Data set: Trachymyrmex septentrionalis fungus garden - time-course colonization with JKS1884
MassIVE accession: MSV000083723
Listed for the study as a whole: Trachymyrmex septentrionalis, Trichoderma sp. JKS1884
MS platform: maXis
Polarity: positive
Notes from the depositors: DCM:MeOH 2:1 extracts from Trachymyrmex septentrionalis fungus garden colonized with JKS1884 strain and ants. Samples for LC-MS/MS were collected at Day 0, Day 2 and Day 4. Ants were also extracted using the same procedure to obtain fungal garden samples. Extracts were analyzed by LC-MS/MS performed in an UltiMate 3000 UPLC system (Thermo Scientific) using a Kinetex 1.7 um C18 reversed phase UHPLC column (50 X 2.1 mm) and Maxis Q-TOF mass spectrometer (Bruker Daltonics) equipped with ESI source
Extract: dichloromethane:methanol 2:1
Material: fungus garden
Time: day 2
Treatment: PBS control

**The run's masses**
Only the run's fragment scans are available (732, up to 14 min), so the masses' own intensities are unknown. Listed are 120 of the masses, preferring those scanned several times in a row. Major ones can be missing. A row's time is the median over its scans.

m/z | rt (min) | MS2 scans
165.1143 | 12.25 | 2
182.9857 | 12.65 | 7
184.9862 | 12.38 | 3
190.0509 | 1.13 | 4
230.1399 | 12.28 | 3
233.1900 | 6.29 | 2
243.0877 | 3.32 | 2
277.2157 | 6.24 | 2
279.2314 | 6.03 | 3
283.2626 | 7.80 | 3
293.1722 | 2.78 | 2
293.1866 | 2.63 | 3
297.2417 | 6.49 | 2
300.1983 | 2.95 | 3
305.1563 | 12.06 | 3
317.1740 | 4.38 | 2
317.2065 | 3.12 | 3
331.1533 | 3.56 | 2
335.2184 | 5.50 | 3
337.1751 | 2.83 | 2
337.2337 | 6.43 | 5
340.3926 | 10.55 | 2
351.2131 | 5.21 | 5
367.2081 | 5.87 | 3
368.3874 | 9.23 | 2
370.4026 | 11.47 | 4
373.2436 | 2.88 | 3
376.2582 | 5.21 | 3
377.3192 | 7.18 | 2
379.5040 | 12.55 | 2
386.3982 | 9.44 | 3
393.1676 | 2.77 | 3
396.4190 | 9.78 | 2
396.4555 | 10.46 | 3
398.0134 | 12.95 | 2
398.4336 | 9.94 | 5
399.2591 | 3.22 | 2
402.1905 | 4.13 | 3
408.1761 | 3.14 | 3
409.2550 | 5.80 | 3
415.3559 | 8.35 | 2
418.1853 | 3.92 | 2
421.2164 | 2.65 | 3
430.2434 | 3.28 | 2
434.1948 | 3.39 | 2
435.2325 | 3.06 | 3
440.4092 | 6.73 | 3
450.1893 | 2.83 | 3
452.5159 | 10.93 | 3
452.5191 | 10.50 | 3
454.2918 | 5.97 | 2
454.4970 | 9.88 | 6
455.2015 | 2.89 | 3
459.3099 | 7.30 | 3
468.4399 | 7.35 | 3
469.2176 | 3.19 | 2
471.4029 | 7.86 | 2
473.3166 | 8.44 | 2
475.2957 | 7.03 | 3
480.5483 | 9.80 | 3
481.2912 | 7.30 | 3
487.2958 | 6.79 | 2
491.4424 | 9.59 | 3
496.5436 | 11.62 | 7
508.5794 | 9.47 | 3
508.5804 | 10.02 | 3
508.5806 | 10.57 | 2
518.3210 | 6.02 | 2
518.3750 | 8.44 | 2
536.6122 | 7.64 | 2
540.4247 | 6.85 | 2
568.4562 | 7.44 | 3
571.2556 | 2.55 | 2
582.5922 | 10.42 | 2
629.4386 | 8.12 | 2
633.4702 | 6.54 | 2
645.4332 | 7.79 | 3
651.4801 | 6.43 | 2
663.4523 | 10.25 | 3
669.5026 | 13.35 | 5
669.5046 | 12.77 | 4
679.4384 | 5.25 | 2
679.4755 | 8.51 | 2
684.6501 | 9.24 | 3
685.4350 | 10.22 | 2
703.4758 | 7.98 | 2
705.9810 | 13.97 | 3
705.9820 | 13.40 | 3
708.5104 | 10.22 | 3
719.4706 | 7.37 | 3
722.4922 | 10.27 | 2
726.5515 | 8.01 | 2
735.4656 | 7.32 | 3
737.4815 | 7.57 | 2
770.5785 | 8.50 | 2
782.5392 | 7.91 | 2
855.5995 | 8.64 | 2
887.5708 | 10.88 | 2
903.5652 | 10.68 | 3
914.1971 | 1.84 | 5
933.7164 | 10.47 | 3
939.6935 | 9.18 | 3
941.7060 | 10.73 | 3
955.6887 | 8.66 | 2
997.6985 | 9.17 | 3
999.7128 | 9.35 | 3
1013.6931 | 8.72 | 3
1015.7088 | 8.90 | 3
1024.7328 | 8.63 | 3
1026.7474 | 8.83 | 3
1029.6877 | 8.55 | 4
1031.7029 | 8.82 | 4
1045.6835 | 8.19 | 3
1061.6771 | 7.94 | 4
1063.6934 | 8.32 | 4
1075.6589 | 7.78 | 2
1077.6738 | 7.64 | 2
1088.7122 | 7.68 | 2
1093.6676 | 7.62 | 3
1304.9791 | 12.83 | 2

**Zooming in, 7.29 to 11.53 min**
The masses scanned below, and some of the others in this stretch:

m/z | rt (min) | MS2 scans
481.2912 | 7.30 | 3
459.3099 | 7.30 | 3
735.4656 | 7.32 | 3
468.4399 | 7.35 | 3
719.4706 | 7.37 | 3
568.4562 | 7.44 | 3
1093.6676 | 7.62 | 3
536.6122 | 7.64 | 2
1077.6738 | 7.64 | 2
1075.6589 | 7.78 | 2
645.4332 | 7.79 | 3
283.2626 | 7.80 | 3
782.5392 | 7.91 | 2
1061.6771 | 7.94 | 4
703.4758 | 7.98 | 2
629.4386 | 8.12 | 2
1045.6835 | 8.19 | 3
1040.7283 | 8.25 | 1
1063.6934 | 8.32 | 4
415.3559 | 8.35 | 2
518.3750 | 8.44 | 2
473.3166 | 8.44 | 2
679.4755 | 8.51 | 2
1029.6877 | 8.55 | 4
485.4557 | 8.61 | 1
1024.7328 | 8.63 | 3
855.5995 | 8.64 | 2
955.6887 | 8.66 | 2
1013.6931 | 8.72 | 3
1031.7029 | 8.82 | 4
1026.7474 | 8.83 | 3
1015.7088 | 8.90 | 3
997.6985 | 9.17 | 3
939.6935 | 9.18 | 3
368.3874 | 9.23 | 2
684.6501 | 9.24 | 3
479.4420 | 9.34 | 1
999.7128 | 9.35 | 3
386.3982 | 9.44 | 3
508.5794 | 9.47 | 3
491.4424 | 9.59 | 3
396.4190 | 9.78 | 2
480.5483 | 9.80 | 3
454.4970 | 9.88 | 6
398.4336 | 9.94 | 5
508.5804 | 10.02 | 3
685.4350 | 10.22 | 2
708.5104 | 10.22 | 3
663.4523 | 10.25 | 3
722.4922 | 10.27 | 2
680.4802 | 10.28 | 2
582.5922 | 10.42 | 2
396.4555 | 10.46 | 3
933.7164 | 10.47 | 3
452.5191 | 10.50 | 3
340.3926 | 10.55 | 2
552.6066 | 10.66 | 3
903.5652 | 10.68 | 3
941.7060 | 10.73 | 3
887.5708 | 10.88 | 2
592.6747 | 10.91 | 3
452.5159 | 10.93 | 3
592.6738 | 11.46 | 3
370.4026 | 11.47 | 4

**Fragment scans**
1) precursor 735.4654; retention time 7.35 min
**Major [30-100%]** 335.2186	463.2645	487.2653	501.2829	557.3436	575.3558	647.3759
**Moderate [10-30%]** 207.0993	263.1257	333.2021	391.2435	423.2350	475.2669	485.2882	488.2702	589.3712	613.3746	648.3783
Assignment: Peaks explained: 647.3759 C34H56NaO10+, 575.3558 C31H52NaO8+, 501.2829 C27H42NaO7+, 485.2882 C27H42NaO6+, 475.2669 C25H40NaO7+, 263.1257 C13H20NaO4+. Tentative composition C39H68NaO11+. Confidence 0.51.

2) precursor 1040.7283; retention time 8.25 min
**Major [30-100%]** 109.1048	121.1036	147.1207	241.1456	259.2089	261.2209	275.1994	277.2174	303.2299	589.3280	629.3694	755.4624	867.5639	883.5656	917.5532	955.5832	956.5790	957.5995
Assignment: No annotation.

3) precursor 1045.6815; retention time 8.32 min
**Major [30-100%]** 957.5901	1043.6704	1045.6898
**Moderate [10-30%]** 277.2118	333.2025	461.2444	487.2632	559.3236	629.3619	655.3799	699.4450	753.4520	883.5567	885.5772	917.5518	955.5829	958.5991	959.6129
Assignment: No confident match or formula.

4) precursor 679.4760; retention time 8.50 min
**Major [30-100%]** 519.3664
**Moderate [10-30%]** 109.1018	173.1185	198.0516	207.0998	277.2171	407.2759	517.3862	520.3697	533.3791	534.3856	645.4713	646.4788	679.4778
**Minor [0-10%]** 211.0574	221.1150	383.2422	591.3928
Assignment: Peaks explained: 519.3664 C29H52NaO6+, 517.3862 C30H54NaO5+, 207.0998 C10H16NaO3+, 109.1018 C8H13+. Tentative composition C37H68NaO9+. Confidence 0.56.

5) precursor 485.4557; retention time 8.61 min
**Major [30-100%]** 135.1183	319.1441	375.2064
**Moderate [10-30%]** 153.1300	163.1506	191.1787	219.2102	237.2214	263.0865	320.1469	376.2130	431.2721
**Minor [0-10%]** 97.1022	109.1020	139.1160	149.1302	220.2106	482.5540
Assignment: Fragments: 237.2214 C16H29O+, 135.1183 C10H15+, 109.1020 C8H13+, 97.1022 C7H13+. Likely formula C30H60O4 ([M+H]+, ion C30H61O4+). Much of the strong signal is not assigned to this ion.

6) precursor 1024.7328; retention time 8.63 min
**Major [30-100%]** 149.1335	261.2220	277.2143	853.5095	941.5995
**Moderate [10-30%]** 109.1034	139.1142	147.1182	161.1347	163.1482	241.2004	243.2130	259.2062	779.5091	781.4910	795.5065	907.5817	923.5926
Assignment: Fragments with one fitting formula: 149.1335 C11H17+, 147.1182 C11H15+.

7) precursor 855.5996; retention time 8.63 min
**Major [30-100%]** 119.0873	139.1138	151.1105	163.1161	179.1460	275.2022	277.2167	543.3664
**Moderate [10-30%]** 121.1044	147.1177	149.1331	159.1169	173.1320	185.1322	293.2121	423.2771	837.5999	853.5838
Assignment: Fragments with one fitting formula: 159.1169 C12H15+, 149.1331 C11H17+, 147.1177 C11H15+.

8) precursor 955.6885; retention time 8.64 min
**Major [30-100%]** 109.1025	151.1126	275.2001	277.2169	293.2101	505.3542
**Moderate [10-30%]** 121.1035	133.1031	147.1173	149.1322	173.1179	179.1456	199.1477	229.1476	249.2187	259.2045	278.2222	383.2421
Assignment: Fragments with one fitting formula: 147.1173 C11H15+, 109.1025 C8H13+.

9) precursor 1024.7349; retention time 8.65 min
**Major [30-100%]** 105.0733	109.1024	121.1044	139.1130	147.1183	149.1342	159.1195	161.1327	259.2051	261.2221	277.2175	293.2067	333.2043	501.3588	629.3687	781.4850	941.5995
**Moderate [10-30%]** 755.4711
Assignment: Fragments with one fitting formula: 161.1327 C12H17+, 149.1342 C11H17+, 147.1183 C11H15+, 139.1130 C9H15O+, 109.1024 C8H13+.

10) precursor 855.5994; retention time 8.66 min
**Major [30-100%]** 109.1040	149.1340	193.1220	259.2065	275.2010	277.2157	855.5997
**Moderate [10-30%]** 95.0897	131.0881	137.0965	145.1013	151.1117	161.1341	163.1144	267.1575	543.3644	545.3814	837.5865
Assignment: Fragments with one fitting formula: 161.1341 C12H17+, 149.1340 C11H17+, 145.1013 C11H13+.

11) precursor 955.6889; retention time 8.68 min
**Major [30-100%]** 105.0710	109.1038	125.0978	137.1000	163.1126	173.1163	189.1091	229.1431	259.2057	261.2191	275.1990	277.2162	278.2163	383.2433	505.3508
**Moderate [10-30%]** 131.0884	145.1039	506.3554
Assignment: Fragments with one fitting formula: 125.0978 C8H13O+, 105.0710 C8H9+.

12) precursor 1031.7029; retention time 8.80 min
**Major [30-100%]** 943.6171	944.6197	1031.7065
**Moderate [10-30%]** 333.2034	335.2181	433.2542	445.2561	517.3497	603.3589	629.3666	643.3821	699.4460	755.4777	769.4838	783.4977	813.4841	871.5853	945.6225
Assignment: [M+Na]+ of C61H101O9P; a weak lead is mannosyl undecaprenyl phosphate, CC(C)=CCCC(C)=CCCC(C)=CCCC(C)=CCCC(C)=CCCC(C)=CCCC(C)=CCCC(C)=CCCC(C)=CCCC(C)=CCCC(C)=CCOP(=O)(O)OC1OC(CO)C(O)C(O)C1O or something close to it. Another ion of the same compound would help confirm this. Confidence 0.63.

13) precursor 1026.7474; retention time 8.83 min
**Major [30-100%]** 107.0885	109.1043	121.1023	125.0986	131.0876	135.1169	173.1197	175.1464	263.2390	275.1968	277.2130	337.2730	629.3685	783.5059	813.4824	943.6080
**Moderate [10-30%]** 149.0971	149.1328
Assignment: Appears at about the same time as scan 12, and together they fit one molecule, C61H101O9P, as [M+Na]+ there and [M+NH4]+ here. So this ion is probably C61H105NO9P+.

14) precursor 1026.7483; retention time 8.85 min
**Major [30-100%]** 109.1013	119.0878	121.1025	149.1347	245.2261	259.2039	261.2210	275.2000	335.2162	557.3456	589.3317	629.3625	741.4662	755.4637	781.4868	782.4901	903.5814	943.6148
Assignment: Appears at about the same time as scan 12, and together they fit one molecule, C61H101O9P, as [M+Na]+ there and [M+NH4]+ here. So this ion is probably C61H105NO9P+.

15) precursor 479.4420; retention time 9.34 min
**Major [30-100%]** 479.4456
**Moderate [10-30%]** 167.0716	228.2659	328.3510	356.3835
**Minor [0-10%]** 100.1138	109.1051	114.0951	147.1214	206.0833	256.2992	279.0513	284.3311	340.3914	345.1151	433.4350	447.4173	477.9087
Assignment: Neutral losses: CH4O to 447.4173.

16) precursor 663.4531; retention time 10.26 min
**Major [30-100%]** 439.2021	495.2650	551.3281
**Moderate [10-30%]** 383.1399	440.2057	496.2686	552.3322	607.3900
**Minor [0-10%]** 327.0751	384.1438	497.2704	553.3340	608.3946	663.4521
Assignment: Assigned ions: 551.3281 C34H48O4P+, 495.2650 C30H40O4P+. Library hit: Tris(2,4-di-tert-butylphenyl)phosphate; C42H63O4P; [M+H]+; CC(C)(C)c1ccc(OP(=O)(Oc2ccc(C(C)(C)C)cc2C(C)(C)C)Oc2ccc(C(C)(C)C)cc2C(C)(C)C)c(C(C)(C)C)c1.

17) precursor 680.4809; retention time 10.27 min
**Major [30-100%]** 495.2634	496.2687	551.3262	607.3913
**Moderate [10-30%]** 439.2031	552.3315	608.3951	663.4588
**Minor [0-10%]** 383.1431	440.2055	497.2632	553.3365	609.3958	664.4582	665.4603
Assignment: Elutes with scan 16, and the two masses fit one molecule, C42H63O4P, as [M+H]+ there and [M+NH4]+ here. The ion is then C42H67NO4P+.

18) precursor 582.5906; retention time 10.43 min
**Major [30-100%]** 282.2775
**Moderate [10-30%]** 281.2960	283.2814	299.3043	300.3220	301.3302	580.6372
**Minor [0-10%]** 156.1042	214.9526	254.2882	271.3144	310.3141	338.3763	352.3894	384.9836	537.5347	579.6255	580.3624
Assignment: Tentative composition C36H76N3O2+. A better scan would help confirm this.

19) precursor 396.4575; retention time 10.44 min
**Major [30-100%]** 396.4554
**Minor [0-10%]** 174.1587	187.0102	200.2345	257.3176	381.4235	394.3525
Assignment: Tentative composition C27H58N+. A better scan would help confirm this.

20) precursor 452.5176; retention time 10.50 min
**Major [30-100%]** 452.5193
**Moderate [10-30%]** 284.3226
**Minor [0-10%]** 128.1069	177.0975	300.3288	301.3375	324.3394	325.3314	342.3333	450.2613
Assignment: Tentative composition C31H66N+. A better scan would help confirm this.

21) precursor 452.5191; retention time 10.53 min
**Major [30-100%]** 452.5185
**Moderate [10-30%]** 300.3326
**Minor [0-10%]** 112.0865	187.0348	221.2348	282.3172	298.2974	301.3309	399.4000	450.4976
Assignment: Tentative composition C31H66N+. A better scan would help confirm this.

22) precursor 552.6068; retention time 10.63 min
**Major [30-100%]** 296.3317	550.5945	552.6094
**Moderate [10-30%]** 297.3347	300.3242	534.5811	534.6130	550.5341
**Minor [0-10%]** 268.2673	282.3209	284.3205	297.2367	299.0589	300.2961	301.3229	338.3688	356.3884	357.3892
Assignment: Peaks explained: 356.3884 C23H50NO+, 296.3317 C20H42N+. Tentative composition C37H78NO+.

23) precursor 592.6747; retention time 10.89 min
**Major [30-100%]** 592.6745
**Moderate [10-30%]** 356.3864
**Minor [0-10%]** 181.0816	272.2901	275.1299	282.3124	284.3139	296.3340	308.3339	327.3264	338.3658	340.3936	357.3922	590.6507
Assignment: Tentative composition C41H86N+. A better scan would help confirm this.

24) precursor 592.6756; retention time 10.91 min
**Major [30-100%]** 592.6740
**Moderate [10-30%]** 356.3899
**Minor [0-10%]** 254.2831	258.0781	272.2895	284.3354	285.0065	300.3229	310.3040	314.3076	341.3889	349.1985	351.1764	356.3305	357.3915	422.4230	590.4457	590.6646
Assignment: Ion formula C41H86N+; adduct and structure open. A better scan would help confirm this.

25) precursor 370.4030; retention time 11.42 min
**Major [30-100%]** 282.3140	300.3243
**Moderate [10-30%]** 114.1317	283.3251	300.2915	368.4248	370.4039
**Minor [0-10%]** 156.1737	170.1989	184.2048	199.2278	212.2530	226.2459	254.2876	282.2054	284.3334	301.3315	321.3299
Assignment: Tentative composition C24H52NO+. A better scan would help confirm this.

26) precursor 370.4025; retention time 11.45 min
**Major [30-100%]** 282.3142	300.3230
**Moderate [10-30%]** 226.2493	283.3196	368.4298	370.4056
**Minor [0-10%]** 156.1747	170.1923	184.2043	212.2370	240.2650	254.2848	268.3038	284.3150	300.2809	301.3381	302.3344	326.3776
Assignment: Tentative composition C24H52NO+. A better scan would help confirm this.

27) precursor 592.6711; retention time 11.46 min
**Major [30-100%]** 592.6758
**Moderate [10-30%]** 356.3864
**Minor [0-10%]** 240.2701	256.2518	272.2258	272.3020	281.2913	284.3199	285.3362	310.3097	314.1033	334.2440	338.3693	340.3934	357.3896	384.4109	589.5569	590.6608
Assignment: Ion formula C41H86N+; adduct and structure open. A better scan would help confirm this.

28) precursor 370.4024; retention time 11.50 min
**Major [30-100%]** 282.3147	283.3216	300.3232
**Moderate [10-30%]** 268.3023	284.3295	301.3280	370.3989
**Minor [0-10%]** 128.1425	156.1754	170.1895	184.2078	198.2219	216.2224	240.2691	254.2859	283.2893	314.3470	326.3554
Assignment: Tentative composition C24H52NO+. A better scan would help confirm this.

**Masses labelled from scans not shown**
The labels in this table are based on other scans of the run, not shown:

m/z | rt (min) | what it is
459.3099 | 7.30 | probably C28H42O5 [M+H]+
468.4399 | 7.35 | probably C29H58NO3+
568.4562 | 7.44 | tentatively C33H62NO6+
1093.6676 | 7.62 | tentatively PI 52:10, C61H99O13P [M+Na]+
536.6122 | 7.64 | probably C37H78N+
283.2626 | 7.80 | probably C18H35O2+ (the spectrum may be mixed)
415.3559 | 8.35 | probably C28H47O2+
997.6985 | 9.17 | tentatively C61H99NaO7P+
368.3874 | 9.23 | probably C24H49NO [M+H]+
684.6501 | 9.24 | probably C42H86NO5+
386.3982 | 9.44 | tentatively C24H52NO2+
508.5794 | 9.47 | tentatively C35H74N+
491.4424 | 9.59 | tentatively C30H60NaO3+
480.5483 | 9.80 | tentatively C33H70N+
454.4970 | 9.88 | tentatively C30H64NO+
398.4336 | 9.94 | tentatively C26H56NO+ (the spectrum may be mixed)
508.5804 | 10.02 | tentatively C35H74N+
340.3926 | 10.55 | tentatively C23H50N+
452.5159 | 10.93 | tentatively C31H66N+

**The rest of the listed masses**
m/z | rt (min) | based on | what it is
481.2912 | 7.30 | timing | probably [M+Na]+ of the molecule that gives 459.3099 (C28H42O5)
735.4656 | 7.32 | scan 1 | tentatively C39H68NaO11+
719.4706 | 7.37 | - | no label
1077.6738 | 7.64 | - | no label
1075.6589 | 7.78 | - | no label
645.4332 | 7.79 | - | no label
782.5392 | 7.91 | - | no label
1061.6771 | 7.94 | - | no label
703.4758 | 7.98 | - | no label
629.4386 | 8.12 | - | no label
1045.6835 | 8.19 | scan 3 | no label
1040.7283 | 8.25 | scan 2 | no label
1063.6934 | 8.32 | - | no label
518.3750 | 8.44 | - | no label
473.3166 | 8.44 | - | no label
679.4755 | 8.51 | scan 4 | tentatively C37H68NaO9+
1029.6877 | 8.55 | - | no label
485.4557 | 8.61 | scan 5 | probably C30H60O4 [M+H]+ (the spectrum may be mixed)
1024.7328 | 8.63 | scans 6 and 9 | no label
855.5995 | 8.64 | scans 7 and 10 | no label
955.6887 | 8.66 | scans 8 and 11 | no label
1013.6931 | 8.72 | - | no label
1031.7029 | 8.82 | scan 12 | tentatively mannosyl undecaprenyl phosphate or an isomer, C61H101O9P [M+Na]+
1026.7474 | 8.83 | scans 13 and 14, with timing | probably [M+NH4]+ of the molecule that gives 1031.7029 (tentatively mannosyl undecaprenyl phosphate or an isomer)
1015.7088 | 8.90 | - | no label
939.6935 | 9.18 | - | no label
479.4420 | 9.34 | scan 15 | no label
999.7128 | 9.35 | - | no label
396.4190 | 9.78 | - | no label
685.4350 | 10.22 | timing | probably [M+Na]+ of the molecule that gives 663.4523 (putatively Tris(2,4-di-tert-butylphenyl)phosphate), usually a lab contaminant
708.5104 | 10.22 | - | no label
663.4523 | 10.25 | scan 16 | putatively Tris(2,4-di-tert-butylphenyl)phosphate, C42H63O4P [M+H]+, usually a lab contaminant
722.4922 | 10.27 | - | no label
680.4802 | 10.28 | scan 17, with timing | probably [M+NH4]+ of the molecule that gives 663.4523 (putatively Tris(2,4-di-tert-butylphenyl)phosphate), usually a lab contaminant
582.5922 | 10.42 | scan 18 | tentatively C36H76N3O2+
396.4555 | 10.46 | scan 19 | tentatively C27H58N+
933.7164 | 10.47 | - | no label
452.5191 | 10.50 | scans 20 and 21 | tentatively C31H66N+
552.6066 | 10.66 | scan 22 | tentatively C37H78NO+
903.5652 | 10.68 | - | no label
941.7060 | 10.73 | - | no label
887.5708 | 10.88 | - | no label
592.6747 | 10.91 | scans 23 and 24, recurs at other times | tentatively C41H86N+ (perhaps background, or a peak's tail)
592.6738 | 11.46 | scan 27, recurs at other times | probably C41H86N+ (perhaps background, or a peak's tail)
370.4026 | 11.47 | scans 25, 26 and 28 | tentatively C24H52NO+

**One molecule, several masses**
- At 7.30 min, 2 masses probably come from one molecule, C28H42O5: 459.3099 [M+H]+ and 481.2912 [M+Na]+.
- At 8.82 min, 2 masses probably come from one molecule, tentatively mannosyl undecaprenyl phosphate or an isomer (C61H101O9P): 1031.7029 [M+Na]+ and 1026.7474 [M+NH4]+.
- At 10.25 min, 3 masses probably come from one molecule, putatively Tris(2,4-di-tert-butylphenyl)phosphate (C42H63O4P), usually a lab contaminant: 663.4523 [M+H]+, 685.4350 [M+Na]+ and 680.4802 [M+NH4]+.